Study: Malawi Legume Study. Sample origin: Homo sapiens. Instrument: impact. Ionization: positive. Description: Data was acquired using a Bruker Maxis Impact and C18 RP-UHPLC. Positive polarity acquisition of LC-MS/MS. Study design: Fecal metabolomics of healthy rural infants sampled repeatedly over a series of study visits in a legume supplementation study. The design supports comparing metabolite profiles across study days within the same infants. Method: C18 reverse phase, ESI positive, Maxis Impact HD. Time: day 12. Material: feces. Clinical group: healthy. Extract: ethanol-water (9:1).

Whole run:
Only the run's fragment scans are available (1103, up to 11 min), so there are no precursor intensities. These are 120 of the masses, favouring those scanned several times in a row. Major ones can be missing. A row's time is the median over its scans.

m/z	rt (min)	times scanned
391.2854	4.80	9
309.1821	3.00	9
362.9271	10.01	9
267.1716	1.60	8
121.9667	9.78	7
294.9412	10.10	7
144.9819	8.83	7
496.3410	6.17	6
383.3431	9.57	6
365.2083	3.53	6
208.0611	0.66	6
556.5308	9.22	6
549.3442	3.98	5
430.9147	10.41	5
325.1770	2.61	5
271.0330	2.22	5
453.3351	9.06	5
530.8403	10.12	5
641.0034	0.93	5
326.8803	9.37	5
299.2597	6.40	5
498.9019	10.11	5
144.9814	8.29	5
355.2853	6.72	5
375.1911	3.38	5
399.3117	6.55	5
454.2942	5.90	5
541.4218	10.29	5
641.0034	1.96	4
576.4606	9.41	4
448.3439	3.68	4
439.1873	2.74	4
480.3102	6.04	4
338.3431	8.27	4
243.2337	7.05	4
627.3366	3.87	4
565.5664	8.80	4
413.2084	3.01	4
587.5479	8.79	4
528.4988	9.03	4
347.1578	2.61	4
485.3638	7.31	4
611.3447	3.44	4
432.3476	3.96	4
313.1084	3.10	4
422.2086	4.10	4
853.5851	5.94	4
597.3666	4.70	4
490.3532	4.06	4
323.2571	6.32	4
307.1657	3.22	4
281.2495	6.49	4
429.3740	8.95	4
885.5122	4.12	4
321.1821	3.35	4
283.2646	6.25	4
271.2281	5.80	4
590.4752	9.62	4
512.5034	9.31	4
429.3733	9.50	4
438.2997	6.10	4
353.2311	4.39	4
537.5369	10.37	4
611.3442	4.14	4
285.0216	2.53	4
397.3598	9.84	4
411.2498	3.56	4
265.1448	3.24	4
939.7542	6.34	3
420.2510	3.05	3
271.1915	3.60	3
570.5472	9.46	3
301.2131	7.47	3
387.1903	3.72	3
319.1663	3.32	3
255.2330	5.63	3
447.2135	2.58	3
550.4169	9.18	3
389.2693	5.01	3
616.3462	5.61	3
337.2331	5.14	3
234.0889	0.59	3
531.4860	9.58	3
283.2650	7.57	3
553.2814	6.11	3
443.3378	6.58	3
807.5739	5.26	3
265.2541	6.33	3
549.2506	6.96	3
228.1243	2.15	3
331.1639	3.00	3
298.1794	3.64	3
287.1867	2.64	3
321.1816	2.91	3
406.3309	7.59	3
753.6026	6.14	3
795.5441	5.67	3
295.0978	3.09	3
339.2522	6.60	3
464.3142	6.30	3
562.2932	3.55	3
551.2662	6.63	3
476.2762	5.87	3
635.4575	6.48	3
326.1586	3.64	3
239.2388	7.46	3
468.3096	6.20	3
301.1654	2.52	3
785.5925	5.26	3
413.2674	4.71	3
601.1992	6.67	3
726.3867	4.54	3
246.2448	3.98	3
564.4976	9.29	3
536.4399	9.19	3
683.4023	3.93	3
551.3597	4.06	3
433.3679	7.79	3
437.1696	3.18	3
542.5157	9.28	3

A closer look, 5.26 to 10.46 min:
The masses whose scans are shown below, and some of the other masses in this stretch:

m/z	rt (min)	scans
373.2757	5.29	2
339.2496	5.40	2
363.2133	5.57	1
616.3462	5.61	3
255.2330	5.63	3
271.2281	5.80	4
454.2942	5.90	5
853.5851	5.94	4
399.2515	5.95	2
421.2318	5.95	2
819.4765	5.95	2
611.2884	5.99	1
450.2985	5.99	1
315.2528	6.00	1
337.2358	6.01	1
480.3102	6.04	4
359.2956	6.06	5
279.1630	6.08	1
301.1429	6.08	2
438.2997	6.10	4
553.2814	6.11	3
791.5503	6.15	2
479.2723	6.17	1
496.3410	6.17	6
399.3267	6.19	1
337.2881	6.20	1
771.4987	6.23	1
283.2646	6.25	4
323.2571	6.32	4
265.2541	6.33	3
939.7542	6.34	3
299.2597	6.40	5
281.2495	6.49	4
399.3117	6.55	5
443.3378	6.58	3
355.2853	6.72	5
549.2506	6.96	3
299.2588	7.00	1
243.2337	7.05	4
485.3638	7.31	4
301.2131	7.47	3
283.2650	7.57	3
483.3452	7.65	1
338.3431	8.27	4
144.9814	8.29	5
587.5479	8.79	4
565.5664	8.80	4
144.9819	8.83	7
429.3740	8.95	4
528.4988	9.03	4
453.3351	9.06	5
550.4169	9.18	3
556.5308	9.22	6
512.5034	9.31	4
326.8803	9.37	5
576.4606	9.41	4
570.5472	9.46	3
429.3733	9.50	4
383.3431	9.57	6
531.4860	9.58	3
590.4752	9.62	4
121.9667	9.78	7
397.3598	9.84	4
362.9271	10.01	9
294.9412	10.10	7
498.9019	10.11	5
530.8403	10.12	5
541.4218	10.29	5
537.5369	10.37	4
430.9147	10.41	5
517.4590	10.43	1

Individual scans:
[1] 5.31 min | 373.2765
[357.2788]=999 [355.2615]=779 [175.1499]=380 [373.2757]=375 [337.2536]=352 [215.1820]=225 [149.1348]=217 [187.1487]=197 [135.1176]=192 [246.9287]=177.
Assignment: Ion formula probably C24H37O3+. Possibly formed in the source.

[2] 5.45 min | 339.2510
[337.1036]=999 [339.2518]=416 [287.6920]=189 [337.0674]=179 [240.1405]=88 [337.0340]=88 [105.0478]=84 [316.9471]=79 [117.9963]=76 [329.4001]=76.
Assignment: Ion formula probably C18H36NaO4+. This scan alone may not settle the call. Some main peaks are unassigned, so the spectrum may be mixed.

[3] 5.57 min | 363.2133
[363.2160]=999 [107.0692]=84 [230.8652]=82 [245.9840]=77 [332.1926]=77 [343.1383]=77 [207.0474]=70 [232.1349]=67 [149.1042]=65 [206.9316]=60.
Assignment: Ion formula probably C19H32NaO5+. Another ion of the same compound would help confirm this.

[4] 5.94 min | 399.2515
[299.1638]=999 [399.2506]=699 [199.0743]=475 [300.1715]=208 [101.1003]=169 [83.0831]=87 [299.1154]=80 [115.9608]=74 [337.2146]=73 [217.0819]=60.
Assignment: [M+H]+ of C18H39O7P; a weak lead is Tri(butoxyethyl)phosphate, CCCCOCCOP(=O)(OCCOCCCC)OCCOCCCC or something close to it. This scan alone may not settle the call.
Peak assignments: 217.0819: C6H18O6P+; 299.1638: C12H28O6P+; 337.2146: C16H34O5P+ loss of C2H6O2; 399.2506: C18H40O7P+ (precursor)
Structure candidates for C18H39O7P [M+H]+, most likely first: Tri(butoxyethyl)phosphate, CCCCOCCOP(=O)(OCCOCCCC)OCCOCCCC: 0.63; tris[1-(2-methylpropoxy)ethyl] phosphate, CC(C)COC(C)OP(=O)(OC(C)OCC(C)C)OC(C)OCC(C)C: 0.06; other: 0.31

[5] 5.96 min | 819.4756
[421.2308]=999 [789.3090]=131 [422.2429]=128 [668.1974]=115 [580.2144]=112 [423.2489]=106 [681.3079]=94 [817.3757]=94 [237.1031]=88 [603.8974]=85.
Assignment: Elutes with scan 4, and together they fit one molecule, C18H39O7P, as [M+H]+ there and [2M+Na]+ here. That would make the ion C36H78NaO14P2+.

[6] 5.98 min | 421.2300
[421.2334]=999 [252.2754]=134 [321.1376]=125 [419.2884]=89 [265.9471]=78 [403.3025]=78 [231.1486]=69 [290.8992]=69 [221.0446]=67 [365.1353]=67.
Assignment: Elutes with scan 4, and the two masses fit one molecule, C18H39O7P, as [M+H]+ there and [M+Na]+ here. That would make the ion C18H39NaO7P+.

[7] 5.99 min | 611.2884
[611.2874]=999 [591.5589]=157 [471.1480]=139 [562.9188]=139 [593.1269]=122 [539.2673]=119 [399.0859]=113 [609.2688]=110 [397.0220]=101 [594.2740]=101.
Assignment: The ion is C35H39N4O6+. This scan alone may not settle the call.

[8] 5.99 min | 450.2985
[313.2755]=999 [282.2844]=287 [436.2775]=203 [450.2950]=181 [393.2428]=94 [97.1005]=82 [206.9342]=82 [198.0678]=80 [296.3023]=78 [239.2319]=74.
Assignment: Ion formula probably C22H45NO6P+.
Peak assignments: 97.1005: C7H13+; 313.2755: C19H37O3+; 450.2950: C22H45NO6P+ (precursor)

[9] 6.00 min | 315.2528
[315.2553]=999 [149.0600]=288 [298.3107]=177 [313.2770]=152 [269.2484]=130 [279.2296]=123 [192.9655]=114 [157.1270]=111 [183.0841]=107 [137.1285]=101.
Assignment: Ion C18H35O4+, likely [M+H]+ of C18H34O4; structure open.

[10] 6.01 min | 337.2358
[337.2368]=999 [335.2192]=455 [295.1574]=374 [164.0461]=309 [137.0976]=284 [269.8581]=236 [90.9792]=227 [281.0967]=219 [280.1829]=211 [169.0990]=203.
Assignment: Elutes with scan 9, and together they fit one molecule, C18H34O4, as [M+H]+ there and [M+Na]+ here. From this scan alone: The ion is C20H33O4+. This scan alone may not settle the call.

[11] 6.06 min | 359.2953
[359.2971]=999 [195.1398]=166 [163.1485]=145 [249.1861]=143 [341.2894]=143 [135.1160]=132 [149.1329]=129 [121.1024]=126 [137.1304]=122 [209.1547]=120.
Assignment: The ion is C24H39O2+.
Peak assignments: 121.1024: C9H13+; 135.1160: C10H15+; 149.1329: C11H17+; 163.1485: C12H19+; 209.1547: C13H21O2+; 249.1861: C16H25O2+; 359.2971: C24H39O2+ (precursor)

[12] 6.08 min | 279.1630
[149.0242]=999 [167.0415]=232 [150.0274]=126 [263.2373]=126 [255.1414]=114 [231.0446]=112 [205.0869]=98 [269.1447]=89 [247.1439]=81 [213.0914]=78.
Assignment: Formula: undetermined. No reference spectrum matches.

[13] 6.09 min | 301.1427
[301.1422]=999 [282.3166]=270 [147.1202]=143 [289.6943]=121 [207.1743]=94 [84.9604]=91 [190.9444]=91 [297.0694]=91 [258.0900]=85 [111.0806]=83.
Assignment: Ion formula probably C16H22NaO4+. This scan alone may not settle the call.

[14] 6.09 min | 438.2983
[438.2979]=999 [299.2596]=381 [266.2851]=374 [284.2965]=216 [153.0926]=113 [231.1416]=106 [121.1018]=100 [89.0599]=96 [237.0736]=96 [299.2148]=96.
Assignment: The ion is C21H45NO6P+. This scan alone may not settle the call.

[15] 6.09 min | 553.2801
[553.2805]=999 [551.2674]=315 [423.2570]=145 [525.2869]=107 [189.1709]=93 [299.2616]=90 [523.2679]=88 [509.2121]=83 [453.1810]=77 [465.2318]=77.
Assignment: Neutral losses: CO to 525.2869, CH2O to 523.2679. Formula: undetermined. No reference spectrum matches.

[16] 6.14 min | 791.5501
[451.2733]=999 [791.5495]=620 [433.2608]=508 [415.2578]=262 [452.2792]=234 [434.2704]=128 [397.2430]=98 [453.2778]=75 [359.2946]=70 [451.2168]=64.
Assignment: Ion formula probably C44H81NaO8P+. Another ion of the same compound would help confirm this.

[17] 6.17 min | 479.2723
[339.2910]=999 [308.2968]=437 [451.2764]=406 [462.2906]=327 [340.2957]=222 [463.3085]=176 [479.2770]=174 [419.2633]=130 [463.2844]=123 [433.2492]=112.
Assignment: Neutral losses: CO to 451.2764. Formula: undetermined. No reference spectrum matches.

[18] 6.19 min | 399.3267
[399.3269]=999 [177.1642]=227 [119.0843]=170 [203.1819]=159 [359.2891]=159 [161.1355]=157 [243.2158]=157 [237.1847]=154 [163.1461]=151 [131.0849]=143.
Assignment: Ion formula probably C27H43O2+.

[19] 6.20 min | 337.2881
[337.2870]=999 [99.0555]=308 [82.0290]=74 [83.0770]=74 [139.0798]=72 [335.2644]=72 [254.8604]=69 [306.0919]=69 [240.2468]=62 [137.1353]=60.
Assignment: Ion formula probably C20H37N2O2+. This scan alone may not settle the call.

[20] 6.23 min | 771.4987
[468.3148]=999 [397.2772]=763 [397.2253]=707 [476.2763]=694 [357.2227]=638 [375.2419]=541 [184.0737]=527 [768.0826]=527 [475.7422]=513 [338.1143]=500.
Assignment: Ion formula probably C40H72N2O10P+. This scan alone may not settle the call.
Peak assignments: 184.0737: C5H15NO4P+; 338.1143: C16H21NO5P+; 476.2763: C23H43NO7P+

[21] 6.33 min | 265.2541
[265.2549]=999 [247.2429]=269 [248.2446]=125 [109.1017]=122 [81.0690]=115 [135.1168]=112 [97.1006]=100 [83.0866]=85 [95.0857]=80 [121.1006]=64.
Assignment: The ion is C18H33O+. Likely class: Fatty Acyls.
Peak assignments: 81.0690: C6H9+; 83.0866: C6H11+; 95.0857: C7H11+; 97.1006: C7H13+; 109.1017: C8H13+; 121.1006: C9H13+; 135.1168: C10H15+; 247.2429: C18H31+ loss of H2O; 265.2549: C18H33O+ (precursor)

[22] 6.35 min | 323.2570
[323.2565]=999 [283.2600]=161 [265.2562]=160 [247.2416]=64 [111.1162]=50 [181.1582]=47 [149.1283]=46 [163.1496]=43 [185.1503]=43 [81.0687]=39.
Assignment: The ion is C20H35O3+. This scan alone may not settle the call.

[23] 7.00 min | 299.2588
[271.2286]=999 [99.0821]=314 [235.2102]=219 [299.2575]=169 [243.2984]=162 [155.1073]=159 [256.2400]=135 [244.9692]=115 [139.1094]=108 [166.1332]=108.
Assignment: Ion C18H35O3+, likely [M+H]+ of C18H34O3; structure open.
Peak assignments: 155.1073: C9H15O2+; 271.2286: C16H31O3+ loss of C2H4; 299.2575: C18H35O3+ (precursor)

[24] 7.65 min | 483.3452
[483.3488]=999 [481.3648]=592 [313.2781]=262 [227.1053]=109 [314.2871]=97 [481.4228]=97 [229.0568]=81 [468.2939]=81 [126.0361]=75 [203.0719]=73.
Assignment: Formula: undetermined. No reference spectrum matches.

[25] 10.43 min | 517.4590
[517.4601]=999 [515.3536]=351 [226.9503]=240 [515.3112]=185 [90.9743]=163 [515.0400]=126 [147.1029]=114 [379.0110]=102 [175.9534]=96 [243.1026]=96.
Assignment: Ion formula probably C32H62NaO3+. Another ion of the same compound would help confirm this.

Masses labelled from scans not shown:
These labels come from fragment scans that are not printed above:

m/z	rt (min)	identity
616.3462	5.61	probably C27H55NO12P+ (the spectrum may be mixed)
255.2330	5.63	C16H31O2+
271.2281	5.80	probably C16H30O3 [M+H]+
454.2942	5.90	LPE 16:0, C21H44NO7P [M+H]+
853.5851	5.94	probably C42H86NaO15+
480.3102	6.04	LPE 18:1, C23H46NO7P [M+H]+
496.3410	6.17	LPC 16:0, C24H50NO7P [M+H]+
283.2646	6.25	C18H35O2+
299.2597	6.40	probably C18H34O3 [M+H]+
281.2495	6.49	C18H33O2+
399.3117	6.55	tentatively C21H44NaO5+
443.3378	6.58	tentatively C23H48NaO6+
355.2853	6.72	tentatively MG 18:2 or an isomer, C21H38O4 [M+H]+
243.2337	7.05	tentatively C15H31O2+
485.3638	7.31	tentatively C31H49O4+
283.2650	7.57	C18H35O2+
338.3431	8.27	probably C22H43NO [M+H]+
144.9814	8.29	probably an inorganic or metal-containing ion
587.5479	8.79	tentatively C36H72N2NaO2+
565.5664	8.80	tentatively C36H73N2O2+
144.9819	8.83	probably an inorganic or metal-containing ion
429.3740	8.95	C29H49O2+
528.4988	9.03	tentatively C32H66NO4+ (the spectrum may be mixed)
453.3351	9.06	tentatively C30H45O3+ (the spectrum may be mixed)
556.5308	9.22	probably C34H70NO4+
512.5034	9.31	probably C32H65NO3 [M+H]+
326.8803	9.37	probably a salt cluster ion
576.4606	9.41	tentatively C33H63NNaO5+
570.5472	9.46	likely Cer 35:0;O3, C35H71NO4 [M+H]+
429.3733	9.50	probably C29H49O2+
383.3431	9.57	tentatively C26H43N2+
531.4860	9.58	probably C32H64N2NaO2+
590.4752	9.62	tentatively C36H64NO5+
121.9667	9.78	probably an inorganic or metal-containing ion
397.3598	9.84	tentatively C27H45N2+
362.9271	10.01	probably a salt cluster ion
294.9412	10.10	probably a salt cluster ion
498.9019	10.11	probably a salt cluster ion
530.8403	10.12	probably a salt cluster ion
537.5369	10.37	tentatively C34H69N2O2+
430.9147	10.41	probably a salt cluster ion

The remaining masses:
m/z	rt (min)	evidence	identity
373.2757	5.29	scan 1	tentatively C24H37O3+
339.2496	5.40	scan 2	tentatively C18H36NaO4+ (the spectrum may be mixed)
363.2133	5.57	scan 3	tentatively C19H32NaO5+
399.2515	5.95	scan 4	tentatively Tri(butoxyethyl)phosphate or an isomer, C18H39O7P [M+H]+, usually a lab contaminant
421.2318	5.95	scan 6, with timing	probably [M+Na]+ of the molecule that gives 399.2515 (tentatively Tri(butoxyethyl)phosphate or an isomer), usually a lab contaminant
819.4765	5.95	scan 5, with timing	probably [2M+Na]+ of the molecule that gives 399.2515 (tentatively Tri(butoxyethyl)phosphate or an isomer), usually a lab contaminant
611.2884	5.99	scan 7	probably C35H39N4O6+
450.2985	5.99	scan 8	tentatively C22H45NO6P+
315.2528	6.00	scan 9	probably C18H34O4 [M+H]+
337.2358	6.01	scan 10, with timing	probably C20H33O4+, though it may just be [M+Na]+ of the molecule that gives 315.2528 (C18H34O4)
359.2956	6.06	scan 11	C24H39O2+
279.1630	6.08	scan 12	unlabelled
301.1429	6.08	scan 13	tentatively C16H22NaO4+
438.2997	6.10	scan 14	probably C21H45NO6P+
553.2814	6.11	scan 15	unlabelled
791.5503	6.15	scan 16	tentatively C44H81NaO8P+
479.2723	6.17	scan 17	unlabelled
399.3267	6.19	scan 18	tentatively C27H43O2+
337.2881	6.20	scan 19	tentatively C20H37N2O2+
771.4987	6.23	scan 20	tentatively C40H72N2O10P+
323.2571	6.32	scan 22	probably C20H35O3+
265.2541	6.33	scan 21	C18H33O+
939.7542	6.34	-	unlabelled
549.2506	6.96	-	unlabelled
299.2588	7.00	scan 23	probably C18H34O3 [M+H]+
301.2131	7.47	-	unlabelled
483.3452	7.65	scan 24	unlabelled
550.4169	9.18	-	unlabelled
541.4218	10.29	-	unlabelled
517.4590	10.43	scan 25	tentatively C32H62NaO3+

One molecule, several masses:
- At 5.95 min, 3 masses probably come from one molecule, tentatively Tri(butoxyethyl)phosphate or an isomer (C18H39O7P), usually a lab contaminant: 399.2515 [M+H]+, 421.2318 [M+Na]+ and 819.4765 [2M+Na]+.